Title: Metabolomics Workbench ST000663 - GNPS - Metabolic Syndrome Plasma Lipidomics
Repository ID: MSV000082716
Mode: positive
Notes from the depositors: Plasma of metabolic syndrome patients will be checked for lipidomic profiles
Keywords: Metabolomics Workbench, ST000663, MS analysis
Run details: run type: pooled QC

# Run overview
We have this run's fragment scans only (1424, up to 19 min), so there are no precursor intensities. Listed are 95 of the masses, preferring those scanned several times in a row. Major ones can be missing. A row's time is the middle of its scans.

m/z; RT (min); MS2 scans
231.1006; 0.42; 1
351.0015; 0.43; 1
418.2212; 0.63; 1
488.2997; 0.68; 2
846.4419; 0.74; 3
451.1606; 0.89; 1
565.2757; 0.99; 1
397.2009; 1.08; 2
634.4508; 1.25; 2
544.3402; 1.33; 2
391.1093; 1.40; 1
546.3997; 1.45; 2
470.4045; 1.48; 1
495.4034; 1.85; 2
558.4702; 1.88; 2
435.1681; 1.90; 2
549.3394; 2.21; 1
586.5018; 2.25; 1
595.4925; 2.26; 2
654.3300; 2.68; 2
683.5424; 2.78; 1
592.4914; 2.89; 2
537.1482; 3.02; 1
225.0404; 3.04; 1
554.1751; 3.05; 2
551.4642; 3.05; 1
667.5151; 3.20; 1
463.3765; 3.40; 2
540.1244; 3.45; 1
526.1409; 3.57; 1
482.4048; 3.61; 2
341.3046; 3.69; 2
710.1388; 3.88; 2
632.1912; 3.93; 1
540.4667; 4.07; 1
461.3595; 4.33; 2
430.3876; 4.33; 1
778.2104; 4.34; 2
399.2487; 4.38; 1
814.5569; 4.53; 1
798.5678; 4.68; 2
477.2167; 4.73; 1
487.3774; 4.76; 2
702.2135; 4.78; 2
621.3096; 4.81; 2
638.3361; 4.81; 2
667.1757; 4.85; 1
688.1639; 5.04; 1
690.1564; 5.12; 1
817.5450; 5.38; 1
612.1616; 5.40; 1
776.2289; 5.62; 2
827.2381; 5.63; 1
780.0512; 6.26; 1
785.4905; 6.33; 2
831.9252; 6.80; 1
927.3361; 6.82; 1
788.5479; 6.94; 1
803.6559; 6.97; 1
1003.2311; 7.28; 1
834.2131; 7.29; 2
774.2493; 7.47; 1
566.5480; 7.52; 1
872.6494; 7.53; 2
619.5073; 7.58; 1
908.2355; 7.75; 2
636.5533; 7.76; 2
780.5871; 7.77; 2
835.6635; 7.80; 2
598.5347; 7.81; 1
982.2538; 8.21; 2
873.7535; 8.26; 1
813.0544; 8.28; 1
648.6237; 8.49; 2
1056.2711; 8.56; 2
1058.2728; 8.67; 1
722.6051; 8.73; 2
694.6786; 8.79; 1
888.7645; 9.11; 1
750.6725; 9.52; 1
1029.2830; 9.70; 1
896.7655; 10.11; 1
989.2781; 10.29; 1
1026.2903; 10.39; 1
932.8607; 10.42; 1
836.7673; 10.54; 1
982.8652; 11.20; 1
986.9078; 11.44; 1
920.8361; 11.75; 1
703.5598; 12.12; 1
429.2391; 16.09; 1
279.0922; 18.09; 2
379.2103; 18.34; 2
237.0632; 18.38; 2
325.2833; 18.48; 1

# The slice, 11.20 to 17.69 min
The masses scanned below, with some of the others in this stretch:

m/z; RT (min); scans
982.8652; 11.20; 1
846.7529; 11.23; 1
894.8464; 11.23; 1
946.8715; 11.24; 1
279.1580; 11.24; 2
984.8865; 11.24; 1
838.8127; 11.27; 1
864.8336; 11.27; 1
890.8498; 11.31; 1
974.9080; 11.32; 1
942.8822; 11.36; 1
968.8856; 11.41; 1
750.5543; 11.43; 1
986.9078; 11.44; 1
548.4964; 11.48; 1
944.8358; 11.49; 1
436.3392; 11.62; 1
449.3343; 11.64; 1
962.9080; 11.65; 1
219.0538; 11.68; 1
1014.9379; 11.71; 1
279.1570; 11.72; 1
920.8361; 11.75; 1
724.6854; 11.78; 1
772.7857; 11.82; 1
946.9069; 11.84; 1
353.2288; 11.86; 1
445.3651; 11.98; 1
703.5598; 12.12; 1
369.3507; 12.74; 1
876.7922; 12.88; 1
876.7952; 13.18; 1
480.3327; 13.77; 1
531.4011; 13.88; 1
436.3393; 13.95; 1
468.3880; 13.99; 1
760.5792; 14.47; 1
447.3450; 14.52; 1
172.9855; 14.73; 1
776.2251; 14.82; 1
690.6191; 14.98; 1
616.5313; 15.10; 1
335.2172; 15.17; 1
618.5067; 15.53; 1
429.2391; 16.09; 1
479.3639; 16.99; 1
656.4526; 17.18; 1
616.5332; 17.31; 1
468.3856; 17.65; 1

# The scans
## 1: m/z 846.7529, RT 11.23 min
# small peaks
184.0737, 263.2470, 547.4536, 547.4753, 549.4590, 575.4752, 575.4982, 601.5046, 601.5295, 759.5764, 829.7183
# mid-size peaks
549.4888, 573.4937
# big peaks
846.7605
Ion formula C53H100NO6+; adduct and structure open. Confidence 1.00. Class: Glycerolipids.
Assigned peaks:
  547.4753 C35H63O4+
  549.4888 C35H65O4+
  601.5046 C38H67NO4+•
  846.7605 C53H100NO6+ precursor

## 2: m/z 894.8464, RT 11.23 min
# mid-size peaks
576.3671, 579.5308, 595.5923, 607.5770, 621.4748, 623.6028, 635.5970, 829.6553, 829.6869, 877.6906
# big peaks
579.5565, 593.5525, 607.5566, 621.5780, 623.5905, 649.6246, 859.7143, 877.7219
Ion formula C56H112NO6+; adduct and structure open.

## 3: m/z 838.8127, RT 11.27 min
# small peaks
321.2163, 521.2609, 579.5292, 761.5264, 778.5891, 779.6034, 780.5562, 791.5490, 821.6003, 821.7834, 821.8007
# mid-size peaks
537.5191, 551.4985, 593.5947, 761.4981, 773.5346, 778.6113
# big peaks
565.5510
Ion formula C53H108NO5+; adduct and structure open. A better scan would help confirm this.

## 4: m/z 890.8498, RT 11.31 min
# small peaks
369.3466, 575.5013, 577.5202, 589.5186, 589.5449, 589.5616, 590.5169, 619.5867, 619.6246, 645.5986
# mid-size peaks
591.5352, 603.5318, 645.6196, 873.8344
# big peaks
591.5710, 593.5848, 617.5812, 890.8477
Best ion formula, uncertain: C57H112NO5+.
Assigned peaks:
  577.5202 C37H69O4+
  589.5449 C38H71NO3+•
  591.5352 C38H71O4+
  591.5710 C39H75O3+
  593.5848 C39H77O3+
  645.6196 C43H81O3+
  890.8477 C57H112NO5+ precursor

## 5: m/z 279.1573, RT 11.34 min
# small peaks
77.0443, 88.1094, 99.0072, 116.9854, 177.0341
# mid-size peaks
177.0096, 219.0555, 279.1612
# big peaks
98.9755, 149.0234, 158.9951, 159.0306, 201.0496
Probably not a sample metabolite as such: calcium adduct ion, CaC10H27N2O4+. Confidence 0.73.

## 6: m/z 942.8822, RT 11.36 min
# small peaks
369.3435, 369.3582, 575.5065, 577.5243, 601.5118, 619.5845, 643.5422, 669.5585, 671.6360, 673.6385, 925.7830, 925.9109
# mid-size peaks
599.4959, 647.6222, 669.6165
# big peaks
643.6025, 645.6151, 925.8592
Best ion formula, uncertain: C61H116NO5+.
Assigned peaks:
  643.6025 C43H79O3+
  645.6151 C43H81O3+
  669.6165 C45H81O3+
  671.6360 C45H83O3+
  925.8592 C61H113O5+ (loss of NH3)

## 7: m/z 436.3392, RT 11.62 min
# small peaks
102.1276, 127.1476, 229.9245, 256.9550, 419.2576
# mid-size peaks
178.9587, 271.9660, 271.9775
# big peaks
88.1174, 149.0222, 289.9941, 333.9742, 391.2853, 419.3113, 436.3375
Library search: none. No confident formula. Precursor loses C2H7N to 391.2853. Small ions: 102.1276 C6H16N+.

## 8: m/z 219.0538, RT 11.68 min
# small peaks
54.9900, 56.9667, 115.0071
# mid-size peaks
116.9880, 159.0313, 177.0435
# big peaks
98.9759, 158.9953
Likely metal adduct ion. Confidence 0.60.

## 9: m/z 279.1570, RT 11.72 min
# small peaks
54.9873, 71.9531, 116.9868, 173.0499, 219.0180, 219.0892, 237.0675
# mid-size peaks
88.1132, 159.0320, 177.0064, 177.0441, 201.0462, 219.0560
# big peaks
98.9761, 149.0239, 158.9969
Probably not a sample metabolite as such: calcium adduct ion, CaC10H27N2O4+. Confidence 0.73.

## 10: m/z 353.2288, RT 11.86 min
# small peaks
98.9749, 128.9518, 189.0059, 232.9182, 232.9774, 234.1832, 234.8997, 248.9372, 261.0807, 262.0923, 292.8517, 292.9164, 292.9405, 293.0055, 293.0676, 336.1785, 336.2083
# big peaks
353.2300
Best ion formula, uncertain: C18H34NaO5+. This spectrum alone may not be enough to confirm it.

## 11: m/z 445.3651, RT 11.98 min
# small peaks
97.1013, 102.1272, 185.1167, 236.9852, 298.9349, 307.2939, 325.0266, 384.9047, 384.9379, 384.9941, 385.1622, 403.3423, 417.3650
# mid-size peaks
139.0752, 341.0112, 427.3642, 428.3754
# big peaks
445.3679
Ion formula C29H49O3+; adduct and structure open. A better scan would help confirm this.

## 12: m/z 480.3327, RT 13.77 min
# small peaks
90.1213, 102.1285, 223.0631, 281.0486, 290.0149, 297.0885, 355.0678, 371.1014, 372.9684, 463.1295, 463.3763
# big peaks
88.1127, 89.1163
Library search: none. No confident formula. Small ions: 102.1285 C6H16N+, 88.1127 C5H14N+.

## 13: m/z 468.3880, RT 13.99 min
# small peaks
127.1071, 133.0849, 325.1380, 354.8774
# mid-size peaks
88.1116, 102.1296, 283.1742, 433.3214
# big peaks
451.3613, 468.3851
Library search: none. No confident formula. Precursor loses NH3 to 451.3613. Small ions: 88.1116 C5H14N+.

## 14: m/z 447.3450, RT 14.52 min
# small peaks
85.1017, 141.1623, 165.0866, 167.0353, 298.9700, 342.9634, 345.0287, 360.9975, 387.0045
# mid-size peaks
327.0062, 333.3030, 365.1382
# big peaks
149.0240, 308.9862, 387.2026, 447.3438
C28H47O4+; most likely C28H46O4 as [M+H]+. No structure assigned.

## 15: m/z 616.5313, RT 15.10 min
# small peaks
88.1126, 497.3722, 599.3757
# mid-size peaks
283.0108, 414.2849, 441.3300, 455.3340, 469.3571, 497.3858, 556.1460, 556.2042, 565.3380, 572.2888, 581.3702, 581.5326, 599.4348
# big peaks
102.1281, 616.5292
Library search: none. No confident formula. Small ions: 102.1281 C6H16N+, 88.1126 C5H14N+.

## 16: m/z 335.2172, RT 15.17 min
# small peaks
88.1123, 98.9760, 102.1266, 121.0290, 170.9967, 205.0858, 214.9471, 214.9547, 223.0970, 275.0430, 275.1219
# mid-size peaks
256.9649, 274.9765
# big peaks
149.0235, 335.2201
Best ion formula, uncertain: C18H32NaO4+. This ion alone may not settle the call.

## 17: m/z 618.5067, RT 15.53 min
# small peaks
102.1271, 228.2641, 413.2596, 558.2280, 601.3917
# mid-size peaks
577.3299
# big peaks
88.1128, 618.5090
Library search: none. No confident formula. Small ions: 102.1271 C6H16N+, 88.1128 C5H14N+.

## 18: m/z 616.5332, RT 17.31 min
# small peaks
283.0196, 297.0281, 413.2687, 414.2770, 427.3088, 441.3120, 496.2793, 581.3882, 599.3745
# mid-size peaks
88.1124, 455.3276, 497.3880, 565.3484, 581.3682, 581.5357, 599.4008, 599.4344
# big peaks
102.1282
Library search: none. No confident formula. Small ions: 102.1282 C6H16N+, 88.1124 C5H14N+.

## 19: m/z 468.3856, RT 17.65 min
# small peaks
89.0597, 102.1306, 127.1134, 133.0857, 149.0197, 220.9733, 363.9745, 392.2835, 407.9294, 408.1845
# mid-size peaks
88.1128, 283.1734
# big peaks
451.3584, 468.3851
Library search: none. Candidate ion formulas, none certain: C28H54NO2S+ 0.54. Under C28H54NO2S+: assigned product ions: 451.3584 C28H51O2S+, 283.1734 C16H27O2S+, 88.1128 C5H14N+.

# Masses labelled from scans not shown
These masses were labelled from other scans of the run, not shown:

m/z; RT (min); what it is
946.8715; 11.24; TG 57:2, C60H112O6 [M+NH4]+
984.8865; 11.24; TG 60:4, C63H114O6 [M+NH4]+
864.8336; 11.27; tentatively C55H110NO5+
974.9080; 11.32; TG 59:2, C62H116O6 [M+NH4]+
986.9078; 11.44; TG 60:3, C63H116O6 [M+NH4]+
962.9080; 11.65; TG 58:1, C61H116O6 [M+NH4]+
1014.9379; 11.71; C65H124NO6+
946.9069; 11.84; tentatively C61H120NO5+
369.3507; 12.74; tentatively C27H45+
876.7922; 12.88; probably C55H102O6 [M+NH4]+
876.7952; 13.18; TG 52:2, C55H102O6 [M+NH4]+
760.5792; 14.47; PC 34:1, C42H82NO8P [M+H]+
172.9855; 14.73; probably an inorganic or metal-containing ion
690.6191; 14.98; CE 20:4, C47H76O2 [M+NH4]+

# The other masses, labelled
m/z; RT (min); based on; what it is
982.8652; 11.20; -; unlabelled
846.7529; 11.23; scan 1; C53H100NO6+
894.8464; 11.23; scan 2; probably C56H112NO6+
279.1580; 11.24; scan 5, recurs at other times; probably a calcium adduct ion (perhaps background, or a peak's tail)
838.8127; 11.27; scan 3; probably C53H108NO5+
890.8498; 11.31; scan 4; tentatively C57H112NO5+
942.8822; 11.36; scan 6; tentatively C61H116NO5+
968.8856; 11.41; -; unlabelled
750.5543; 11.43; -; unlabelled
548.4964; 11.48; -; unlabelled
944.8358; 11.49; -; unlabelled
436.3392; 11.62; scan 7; unlabelled
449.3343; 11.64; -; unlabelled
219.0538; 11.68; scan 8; probably a metal adduct ion
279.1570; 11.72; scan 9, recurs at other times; probably a calcium adduct ion (perhaps background, or a peak's tail)
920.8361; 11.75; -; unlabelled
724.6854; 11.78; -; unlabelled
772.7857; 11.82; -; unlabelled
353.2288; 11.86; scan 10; tentatively C18H34NaO5+
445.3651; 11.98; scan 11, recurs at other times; probably C29H49O3+ (perhaps background, or a peak's tail)
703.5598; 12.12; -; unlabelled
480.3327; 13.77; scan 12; unlabelled
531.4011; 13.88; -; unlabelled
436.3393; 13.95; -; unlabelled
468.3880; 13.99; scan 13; unlabelled
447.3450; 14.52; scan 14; probably C28H46O4 [M+H]+
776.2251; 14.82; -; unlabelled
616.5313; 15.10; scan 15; unlabelled
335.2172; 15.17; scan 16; tentatively C18H32NaO4+
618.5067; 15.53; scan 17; unlabelled
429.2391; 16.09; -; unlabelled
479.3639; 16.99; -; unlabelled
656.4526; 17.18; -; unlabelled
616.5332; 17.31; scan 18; unlabelled
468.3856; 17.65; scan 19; unlabelled